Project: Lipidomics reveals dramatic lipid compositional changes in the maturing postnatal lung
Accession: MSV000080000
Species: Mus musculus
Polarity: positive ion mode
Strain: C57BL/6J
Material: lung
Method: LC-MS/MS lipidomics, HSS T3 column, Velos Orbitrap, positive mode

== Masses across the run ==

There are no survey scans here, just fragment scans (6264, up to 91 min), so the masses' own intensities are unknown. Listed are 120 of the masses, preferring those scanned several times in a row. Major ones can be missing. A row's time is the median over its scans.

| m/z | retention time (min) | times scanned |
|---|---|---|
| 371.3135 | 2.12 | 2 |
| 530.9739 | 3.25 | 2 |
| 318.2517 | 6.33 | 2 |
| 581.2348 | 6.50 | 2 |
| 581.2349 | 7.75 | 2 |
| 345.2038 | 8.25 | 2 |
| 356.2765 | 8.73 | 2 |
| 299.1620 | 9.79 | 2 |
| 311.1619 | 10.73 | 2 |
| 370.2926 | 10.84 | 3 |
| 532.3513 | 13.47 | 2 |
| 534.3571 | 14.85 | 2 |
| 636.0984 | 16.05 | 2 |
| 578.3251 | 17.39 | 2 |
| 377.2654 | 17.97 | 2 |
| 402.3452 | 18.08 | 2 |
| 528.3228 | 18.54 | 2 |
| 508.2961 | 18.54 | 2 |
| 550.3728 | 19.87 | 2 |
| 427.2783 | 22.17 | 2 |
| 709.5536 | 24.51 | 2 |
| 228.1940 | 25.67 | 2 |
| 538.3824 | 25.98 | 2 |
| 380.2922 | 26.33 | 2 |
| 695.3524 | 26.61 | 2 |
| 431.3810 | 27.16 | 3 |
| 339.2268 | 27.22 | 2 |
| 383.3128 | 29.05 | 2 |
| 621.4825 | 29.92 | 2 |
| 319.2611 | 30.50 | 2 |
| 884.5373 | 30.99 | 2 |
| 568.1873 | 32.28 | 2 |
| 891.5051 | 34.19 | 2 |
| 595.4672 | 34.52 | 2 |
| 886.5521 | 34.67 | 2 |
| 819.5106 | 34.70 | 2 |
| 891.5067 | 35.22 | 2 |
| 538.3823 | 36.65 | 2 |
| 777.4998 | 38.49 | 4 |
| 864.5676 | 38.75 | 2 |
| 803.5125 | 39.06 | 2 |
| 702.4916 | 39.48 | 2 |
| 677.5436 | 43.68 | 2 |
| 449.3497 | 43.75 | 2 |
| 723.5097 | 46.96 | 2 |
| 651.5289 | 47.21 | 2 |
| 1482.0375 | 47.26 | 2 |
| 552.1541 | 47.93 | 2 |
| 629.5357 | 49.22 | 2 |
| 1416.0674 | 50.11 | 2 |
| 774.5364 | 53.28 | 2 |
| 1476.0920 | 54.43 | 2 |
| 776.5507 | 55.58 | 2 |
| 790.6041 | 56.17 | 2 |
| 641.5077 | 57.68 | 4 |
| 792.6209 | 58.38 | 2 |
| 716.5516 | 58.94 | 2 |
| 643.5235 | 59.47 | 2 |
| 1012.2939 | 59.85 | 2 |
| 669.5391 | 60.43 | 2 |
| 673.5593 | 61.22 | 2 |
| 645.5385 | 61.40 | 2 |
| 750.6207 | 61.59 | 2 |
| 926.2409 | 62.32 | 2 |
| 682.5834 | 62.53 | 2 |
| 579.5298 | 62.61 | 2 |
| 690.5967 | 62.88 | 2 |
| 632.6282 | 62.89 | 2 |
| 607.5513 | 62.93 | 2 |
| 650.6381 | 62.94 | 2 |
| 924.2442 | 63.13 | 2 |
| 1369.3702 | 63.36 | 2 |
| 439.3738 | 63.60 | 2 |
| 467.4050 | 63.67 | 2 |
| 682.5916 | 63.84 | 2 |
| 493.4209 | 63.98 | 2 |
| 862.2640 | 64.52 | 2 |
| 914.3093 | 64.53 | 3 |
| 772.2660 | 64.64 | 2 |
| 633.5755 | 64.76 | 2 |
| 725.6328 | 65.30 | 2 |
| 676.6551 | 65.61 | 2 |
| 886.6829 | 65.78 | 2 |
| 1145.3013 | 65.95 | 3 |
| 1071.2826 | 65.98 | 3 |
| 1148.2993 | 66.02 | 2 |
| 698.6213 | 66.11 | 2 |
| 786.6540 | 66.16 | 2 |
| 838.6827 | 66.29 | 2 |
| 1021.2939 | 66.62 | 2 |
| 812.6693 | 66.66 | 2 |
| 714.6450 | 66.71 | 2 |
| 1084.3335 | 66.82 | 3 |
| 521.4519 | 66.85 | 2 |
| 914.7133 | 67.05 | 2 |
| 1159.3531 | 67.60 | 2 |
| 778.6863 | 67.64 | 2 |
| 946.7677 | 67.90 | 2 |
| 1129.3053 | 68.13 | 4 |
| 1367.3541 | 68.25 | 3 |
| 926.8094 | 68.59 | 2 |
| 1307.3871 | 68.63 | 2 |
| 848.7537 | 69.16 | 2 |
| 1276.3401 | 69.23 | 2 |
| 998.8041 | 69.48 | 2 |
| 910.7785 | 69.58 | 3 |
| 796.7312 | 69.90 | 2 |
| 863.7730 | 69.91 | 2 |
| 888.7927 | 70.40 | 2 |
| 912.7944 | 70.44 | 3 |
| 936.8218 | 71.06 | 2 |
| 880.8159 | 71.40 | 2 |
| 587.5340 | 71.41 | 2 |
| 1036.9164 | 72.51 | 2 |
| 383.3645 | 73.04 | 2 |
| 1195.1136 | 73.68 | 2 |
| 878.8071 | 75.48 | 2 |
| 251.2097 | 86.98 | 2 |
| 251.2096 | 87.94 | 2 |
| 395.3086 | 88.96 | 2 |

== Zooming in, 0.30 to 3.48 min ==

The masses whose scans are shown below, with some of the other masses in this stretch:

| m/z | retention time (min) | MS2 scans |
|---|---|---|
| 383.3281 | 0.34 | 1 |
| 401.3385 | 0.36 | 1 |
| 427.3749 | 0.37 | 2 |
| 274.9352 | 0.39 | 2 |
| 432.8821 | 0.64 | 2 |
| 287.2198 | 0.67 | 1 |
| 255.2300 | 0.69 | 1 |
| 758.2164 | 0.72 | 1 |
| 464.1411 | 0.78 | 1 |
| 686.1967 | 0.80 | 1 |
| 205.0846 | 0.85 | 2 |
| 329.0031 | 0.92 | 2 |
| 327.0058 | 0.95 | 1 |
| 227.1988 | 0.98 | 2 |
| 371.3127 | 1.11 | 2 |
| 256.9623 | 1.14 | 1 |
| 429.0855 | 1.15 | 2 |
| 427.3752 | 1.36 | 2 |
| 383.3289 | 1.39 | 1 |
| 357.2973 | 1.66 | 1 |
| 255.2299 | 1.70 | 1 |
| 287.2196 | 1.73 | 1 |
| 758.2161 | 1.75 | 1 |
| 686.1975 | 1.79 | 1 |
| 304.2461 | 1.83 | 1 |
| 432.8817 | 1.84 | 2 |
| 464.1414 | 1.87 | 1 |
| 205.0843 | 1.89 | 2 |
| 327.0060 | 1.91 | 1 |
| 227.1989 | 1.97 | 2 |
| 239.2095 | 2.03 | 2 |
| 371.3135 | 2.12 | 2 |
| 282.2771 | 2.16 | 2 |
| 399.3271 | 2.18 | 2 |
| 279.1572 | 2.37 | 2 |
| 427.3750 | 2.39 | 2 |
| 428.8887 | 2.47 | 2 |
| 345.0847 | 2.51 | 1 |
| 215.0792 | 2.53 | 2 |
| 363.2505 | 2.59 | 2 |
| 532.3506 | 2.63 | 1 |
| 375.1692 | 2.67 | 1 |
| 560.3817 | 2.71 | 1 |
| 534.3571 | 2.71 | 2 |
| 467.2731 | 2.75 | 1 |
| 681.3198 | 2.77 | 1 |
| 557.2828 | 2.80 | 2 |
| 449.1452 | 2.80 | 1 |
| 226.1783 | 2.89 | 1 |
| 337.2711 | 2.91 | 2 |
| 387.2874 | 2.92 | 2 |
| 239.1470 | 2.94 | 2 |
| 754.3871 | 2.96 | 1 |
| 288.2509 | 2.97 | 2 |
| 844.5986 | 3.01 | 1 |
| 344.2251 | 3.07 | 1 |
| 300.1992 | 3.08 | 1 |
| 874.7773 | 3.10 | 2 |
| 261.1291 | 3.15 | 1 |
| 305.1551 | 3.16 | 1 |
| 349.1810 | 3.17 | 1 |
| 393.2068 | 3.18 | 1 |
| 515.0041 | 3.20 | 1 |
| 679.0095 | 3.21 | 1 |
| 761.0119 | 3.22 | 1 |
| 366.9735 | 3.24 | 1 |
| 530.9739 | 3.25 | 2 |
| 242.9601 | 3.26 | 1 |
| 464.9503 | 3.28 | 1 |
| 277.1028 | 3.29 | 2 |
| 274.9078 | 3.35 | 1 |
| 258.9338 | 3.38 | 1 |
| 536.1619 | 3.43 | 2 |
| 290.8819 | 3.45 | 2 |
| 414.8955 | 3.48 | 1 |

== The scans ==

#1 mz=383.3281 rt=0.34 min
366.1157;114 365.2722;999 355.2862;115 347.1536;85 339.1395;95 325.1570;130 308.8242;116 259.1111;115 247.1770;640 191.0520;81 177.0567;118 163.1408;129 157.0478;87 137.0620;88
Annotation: Tentative composition C27H43O+. Another ion of the same compound would help confirm this. Some main peaks are unassigned, so the spectrum may be mixed.

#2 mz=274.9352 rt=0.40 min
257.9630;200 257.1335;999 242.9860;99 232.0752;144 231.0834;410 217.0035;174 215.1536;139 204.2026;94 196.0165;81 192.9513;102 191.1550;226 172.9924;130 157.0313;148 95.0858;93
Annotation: Likely inorganic or metal-containing ion. This scan alone may not settle the call. (p = 0.78)

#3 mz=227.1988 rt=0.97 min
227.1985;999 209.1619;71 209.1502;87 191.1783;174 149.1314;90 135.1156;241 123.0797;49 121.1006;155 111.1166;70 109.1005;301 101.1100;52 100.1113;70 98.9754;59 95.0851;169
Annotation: Composition C14H27O2+; not identified further. (p = 0.99).
Peak formulas, by exact mass:
95.0851 C7H11+
109.1005 C8H13+
111.1166 C8H15+
121.1006 C9H13+
123.0797 C8H11O+
149.1314 C11H17+
191.1783 C14H23+ (2 H2O lost)
227.1985 precursor

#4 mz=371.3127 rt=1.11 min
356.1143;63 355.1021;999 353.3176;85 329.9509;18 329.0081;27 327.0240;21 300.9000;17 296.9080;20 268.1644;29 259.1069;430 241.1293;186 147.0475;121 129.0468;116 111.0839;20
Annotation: Composition C22H43O4+; not identified further. This scan alone may not settle the call. Some main peaks are unassigned, so the spectrum may be mixed.

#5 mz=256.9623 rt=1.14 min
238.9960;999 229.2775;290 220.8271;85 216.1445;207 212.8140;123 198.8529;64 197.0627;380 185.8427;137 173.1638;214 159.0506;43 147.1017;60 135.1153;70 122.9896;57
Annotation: Likely inorganic or metal-containing ion. This scan alone may not settle the call. (p = 0.78)

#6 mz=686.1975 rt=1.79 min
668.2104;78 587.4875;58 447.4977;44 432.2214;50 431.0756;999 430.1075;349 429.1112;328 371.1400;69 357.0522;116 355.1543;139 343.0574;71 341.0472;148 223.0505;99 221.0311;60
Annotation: Tentative formulas, best first: C31H37NNaO15+ 0.08.

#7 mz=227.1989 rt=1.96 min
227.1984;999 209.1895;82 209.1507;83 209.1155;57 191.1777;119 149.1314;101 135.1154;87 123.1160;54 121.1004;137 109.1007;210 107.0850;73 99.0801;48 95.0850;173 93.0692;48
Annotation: Composition C14H27O2+; not identified further. (p = 0.99).
Peak formulas, by exact mass:
93.0692 C7H9+
95.0850 C7H11+
99.0801 C6H11O+
107.0850 C8H11+
109.1007 C8H13+
121.1004 C9H13+
123.1160 C9H15+
149.1314 C11H17+
191.1777 C14H23+ (2 H2O lost)
209.1895 C14H25O+ (H2O lost)
227.1984 precursor

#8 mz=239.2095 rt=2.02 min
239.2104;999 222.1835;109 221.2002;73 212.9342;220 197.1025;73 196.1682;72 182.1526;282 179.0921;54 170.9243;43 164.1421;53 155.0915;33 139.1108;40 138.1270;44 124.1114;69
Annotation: Composition C14H27N2O+; not identified further. (p = 0.95).
Peak formulas, by exact mass:
124.1114 C8H14N+
138.1270 C9H16N+
139.1108 C9H15O+
164.1421 C11H18N+ (C3H9NO lost)
182.1526 C11H20NO+ (C3H7N lost)
196.1682 C12H22NO+ (C2H5N lost)
221.2002 C14H25N2+ (H2O lost)
222.1835 C14H24NO+ (NH3 lost)
239.2104 precursor

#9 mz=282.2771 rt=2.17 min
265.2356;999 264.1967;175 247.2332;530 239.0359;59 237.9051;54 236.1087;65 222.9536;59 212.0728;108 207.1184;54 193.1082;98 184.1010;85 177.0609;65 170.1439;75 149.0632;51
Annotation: Tentative composition C18H36NO+. Some main peaks are unassigned, so the spectrum may be mixed.

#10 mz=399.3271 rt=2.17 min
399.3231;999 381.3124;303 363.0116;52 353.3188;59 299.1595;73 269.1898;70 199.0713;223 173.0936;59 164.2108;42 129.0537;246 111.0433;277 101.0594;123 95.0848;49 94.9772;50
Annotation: Small ions: 129.0537 C6H9O3+, 111.0433 C6H7O2+, 101.0594 C5H9O2+, 95.0848 C7H11+.

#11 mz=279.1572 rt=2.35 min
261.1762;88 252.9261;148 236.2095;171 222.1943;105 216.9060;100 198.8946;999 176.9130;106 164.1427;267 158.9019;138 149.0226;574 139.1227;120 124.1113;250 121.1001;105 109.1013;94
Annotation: Small ions: 139.1227 C8H15N2+, 124.1113 C8H14N+, 121.1001 C9H13+.

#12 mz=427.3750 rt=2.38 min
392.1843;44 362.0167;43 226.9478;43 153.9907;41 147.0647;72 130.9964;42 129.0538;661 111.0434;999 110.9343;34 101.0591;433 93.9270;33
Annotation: Ion C26H51O4+, likely [M+H]+ of C26H50O4; structure open. (p = 0.99).
Peak formulas, by exact mass:
101.0591 C5H9O2+
111.0434 C6H7O2+
129.0538 C6H9O3+
147.0647 C6H11O4+
Chance of each structure for C26H50O4 [M+H]+:
bis(8-methylnonyl) hexanedioate, CC(C)CCCCCCCOC(=O)CCCCC(=O)OCCCCCCCC(C)C: 0.21
didecyl hexanedioate, CCCCCCCCCCOC(=O)CCCCC(=O)OCCCCCCCCCC: 0.08
bis(5-methyl-2-propan-2-ylhexyl) hexanedioate, CC(C)CCC(COC(=O)CCCCC(=O)OCC(CCC(C)C)C(C)C)C(C)C: 0.03
something else: 0.68

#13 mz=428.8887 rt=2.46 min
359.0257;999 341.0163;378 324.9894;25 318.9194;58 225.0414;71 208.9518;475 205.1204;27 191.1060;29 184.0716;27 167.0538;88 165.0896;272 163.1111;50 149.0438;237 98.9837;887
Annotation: Composition C9H16Cl6O4P+; not identified further. Some main peaks are unassigned, so the spectrum may be mixed.

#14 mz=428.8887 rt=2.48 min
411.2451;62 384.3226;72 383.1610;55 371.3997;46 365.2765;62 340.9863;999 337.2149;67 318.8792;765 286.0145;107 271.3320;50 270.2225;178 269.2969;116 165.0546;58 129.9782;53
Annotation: Composition C9H16Cl6O4P+; not identified further. This scan alone may not settle the call. Some main peaks are unassigned, so the spectrum may be mixed.

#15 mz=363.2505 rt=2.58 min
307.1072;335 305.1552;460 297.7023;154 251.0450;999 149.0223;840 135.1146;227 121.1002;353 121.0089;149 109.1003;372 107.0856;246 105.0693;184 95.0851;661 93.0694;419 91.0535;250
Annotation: Composition C22H35O4+; not identified further. (p = 0.97).
Peak formulas, by exact mass:
91.0535 C7H7+
93.0694 C7H9+
95.0851 C7H11+
105.0693 C8H9+
107.0856 C8H11+
109.1003 C8H13+
121.1002 C9H13+
149.0223 C8H5O3+

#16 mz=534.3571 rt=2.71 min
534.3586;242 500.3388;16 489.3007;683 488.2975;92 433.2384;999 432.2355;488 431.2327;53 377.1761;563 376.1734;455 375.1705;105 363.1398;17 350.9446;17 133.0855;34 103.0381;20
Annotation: Neutral losses: C2H7N to 489.3007. Tentative formulas, best first: C31H52NO4S+ 0.20.

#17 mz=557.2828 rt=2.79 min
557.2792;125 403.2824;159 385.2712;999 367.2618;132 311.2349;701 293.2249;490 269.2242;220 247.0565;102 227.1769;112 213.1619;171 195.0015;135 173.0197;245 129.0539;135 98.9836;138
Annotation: Probably LPG 22:6, C28H45O9P, as [M+H]+. (p = 0.84).
Peak formulas, by exact mass:
98.9836 H4O4P+
129.0539 C6H9O3+
173.0197 C3H10O6P+
213.1619 C16H21+
247.0565 C6H16O8P+
269.2242 C20H29+
293.2249 C22H29+
311.2349 C22H31O+
367.2618 C25H35O2+
385.2712 C25H37O3+
403.2824 C25H39O4+
557.2792 precursor

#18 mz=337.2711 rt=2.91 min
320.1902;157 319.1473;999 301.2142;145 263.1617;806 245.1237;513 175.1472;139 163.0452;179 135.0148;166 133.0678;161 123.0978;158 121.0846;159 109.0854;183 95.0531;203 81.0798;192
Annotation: Tentative composition C21H37O3+. Some main peaks are unassigned, so the spectrum may be mixed.

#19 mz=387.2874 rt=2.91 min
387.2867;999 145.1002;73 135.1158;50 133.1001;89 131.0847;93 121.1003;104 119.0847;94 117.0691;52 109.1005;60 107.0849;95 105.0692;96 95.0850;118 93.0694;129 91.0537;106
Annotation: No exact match. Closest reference: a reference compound, CC1=CC(=O)C(=O)C(C)CC(CO)C(C)CC2C=C(C)C2CC1 ([M+H]+ 319.2268), shifted by +68.0626 (+C5H8). Ion C25H39O3+, neutral C25H38O3. Treat the relationship as a lead only.
Peak formulas, by exact mass:
91.0537 C7H7+
93.0694 C7H9+
95.0850 C7H11+
105.0692 C8H9+
107.0849 C8H11+
109.1005 C8H13+
117.0691 C9H9+
119.0847 C9H11+
121.1003 C9H13+
131.0847 C10H11+
133.1001 C10H13+
135.1158 C10H15+
145.1002 C11H13+
387.2867 precursor

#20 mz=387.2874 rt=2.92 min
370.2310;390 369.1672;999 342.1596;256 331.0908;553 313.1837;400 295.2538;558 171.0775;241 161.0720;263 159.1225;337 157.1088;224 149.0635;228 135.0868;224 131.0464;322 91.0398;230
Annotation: Composition C25H39O3+; not identified further. This scan alone may not settle the call. Some main peaks are unassigned, so the spectrum may be mixed.

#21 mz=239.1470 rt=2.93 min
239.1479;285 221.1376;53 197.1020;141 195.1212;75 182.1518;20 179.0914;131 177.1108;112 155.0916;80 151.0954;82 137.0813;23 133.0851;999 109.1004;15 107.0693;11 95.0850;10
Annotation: C10H22O6, seen as [M+H]+; assigned to pentaethylene glycol, OCCOCCOCCOCCOCCO. (p = 0.90).
Peak formulas, by exact mass:
133.0851 C6H13O3+
151.0954 C6H15O4+ (C4H8O2 lost)
177.1108 C8H17O4+ (C2H6O2 lost)
195.1212 C8H19O5+ (C2H4O lost)
221.1376 C10H21O5+ (H2O lost)
239.1479 precursor
Chance of each structure for C10H22O6 [M+H]+:
pentaethylene glycol, OCCOCCOCCOCCOCCO: 0.90
something else: 0.10

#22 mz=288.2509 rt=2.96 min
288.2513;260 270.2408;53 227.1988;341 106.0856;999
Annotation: Likely Lauryl diethanolamide, CCCCCCCCCCCC(=O)N(CCO)CCO or a close isomer (C16H33NO3, [M+H]+). (p = 0.83).
Peak formulas, by exact mass:
106.0856 C4H12NO2+
227.1988 C14H27O2+ (C2H7NO lost)
270.2408 C16H32NO2+ (H2O lost)
288.2513 precursor
Chance of each structure for C16H33NO3 [M+H]+:
Lauryl diethanolamide, CCCCCCCCCCCC(=O)N(CCO)CCO: 0.43
something else: 0.57

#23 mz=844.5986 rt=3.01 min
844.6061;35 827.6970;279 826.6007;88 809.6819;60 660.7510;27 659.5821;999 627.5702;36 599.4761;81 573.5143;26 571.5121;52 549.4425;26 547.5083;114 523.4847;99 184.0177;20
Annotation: Ion C46H87NO10P+, likely [M+H]+ of C46H86NO10P; structure open. This scan alone may not settle the call. (p = 0.86).
Peak formulas, by exact mass:
523.4847 C37H63O+
599.4761 C35H68O5P+
844.6061 precursor

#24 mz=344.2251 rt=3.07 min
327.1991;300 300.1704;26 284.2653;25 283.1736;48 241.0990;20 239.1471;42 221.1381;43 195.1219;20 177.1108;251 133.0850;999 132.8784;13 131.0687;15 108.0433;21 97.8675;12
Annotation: C14H30O8, seen as [M+NH4]+; assigned to heptaethylene glycol, OCCOCCOCCOCCOCCOCCOCCO. (p = 0.99).
Peak formulas, by exact mass:
133.0850 C6H13O3+
177.1108 C8H17O4+
239.1471 C10H23O6+
283.1736 C12H27O7+ (C2H7NO lost)
327.1991 C14H31O8+ (NH3 lost)
Chance of each structure for C14H30O8 [M+NH4]+:
heptaethylene glycol, OCCOCCOCCOCCOCCOCCOCCO: 0.99
something else: 0.01

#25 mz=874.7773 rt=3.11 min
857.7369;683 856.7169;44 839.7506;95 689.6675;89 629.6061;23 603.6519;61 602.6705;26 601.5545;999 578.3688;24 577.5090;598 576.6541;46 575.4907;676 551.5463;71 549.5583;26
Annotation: Tentative composition C55H104NO6+.

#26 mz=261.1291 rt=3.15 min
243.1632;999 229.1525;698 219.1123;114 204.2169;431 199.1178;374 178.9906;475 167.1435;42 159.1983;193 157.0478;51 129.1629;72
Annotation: Tentative composition C10H22NaO6+. Another ion of the same compound would help confirm this. Some main peaks are unassigned, so the spectrum may be mixed.

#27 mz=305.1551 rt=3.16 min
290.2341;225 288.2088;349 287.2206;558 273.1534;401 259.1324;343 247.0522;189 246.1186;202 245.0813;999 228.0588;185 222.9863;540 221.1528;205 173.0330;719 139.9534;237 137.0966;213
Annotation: Tentative composition C12H26NaO7+. Another ion of the same compound would help confirm this. Some main peaks are unassigned, so the spectrum may be mixed.

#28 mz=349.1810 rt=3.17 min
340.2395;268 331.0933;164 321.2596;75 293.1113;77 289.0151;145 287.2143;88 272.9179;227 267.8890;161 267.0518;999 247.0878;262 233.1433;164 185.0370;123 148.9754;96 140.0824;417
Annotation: Tentative composition C14H30NaO8+. Another ion of the same compound would help confirm this. Some main peaks are unassigned, so the spectrum may be mixed.

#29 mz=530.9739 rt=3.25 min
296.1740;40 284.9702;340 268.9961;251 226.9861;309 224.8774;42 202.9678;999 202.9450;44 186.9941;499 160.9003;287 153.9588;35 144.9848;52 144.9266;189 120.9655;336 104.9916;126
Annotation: Likely inorganic or metal-containing ion. (p = 0.80)

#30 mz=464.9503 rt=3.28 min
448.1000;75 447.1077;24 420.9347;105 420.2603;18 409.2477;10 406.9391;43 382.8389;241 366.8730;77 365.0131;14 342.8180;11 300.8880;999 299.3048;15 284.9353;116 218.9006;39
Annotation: Likely inorganic or metal-containing ion. (p = 0.65)

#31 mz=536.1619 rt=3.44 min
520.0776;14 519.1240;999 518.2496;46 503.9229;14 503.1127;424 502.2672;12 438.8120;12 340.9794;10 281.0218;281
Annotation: Likely siloxane background ion. This scan alone may not settle the call. (p = 0.93)

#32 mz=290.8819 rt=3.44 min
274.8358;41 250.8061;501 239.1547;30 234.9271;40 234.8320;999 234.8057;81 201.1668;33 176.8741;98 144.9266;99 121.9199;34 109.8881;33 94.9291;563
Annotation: Likely inorganic or metal-containing ion. (p = 0.80)

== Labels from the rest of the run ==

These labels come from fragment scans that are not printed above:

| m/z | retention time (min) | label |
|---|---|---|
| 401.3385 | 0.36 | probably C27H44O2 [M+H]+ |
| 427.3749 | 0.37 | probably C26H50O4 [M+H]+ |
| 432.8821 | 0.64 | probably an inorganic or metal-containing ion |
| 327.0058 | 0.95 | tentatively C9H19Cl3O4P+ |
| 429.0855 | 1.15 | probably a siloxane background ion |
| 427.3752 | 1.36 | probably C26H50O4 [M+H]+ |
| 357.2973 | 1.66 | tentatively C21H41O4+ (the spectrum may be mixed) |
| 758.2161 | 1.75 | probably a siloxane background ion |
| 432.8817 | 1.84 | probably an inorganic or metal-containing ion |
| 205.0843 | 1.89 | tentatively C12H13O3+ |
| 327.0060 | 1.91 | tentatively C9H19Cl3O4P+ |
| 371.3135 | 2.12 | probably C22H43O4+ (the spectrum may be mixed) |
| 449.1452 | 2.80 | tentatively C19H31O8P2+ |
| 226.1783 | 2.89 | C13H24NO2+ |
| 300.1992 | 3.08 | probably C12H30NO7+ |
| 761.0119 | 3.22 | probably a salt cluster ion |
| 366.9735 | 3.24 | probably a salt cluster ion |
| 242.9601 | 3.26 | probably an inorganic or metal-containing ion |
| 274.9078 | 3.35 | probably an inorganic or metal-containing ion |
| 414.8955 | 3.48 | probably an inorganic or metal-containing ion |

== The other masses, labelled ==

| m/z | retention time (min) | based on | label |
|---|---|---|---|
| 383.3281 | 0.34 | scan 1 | tentatively C27H43O+ (the spectrum may be mixed) |
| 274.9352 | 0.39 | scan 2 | probably an inorganic or metal-containing ion |
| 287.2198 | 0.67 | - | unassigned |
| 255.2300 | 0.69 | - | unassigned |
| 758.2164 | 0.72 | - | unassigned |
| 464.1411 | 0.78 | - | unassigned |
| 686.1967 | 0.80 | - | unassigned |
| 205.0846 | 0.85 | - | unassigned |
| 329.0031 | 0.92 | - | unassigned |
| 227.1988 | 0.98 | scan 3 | C14H27O2+ |
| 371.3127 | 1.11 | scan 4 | probably C22H43O4+ (the spectrum may be mixed) |
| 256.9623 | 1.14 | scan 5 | probably an inorganic or metal-containing ion |
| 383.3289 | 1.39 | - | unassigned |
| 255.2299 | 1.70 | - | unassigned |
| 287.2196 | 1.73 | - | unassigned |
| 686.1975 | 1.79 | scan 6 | unassigned |
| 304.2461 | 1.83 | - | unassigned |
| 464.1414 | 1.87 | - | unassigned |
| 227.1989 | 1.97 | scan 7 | C14H27O2+ |
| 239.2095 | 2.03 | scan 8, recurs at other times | C14H27N2O+ (perhaps background, or a peak's tail) |
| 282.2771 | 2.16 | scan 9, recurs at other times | tentatively C18H36NO+ (the spectrum may be mixed) (perhaps background, or a peak's tail) |
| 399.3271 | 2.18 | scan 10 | unassigned |
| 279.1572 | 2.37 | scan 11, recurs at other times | unassigned (perhaps background, or a peak's tail) |
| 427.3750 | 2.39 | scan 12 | probably C26H50O4 [M+H]+ |
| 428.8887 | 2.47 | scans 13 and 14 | probably C9H16Cl6O4P+ (the spectrum may be mixed) |
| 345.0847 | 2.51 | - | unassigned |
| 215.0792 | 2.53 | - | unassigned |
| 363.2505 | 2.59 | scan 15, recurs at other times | C22H35O4+ (perhaps background, or a peak's tail) |
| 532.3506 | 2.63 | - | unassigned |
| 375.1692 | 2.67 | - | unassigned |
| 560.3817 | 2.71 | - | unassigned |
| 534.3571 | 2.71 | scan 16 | unassigned |
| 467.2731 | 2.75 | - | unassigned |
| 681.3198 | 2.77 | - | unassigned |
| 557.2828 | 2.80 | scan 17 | likely LPG 22:6, C28H45O9P [M+H]+ |
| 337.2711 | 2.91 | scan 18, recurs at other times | tentatively C21H37O3+ (the spectrum may be mixed) (perhaps background, or a peak's tail) |
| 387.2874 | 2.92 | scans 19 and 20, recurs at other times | probably C25H38O3 [M+H]+ (perhaps background, or a peak's tail) |
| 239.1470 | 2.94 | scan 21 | pentaethylene glycol, C10H22O6 [M+H]+, usually a lab contaminant |
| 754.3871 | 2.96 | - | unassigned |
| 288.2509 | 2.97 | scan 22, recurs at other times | likely Lauryl diethanolamide or an isomer, C16H33NO3 [M+H]+, usually a lab contaminant (perhaps background, or a peak's tail) |
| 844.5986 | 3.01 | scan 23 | probably C46H86NO10P [M+H]+ |
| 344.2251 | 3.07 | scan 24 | heptaethylene glycol, C14H30O8 [M+NH4]+, usually a lab contaminant |
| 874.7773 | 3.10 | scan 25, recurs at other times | tentatively C55H104NO6+ (perhaps background, or a peak's tail) |
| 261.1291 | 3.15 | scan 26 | tentatively C10H22NaO6+ (the spectrum may be mixed) |
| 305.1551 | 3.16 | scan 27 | tentatively C12H26NaO7+ (the spectrum may be mixed) |
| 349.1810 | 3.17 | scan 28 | tentatively C14H30NaO8+ (the spectrum may be mixed) |
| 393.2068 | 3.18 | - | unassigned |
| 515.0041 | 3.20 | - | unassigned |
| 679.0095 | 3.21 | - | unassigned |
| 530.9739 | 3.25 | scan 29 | probably an inorganic or metal-containing ion |
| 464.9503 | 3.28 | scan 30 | probably an inorganic or metal-containing ion |
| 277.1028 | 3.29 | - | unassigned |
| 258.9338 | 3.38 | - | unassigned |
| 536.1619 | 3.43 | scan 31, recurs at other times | probably a siloxane background ion (perhaps background, or a peak's tail) |
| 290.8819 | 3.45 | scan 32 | probably an inorganic or metal-containing ion |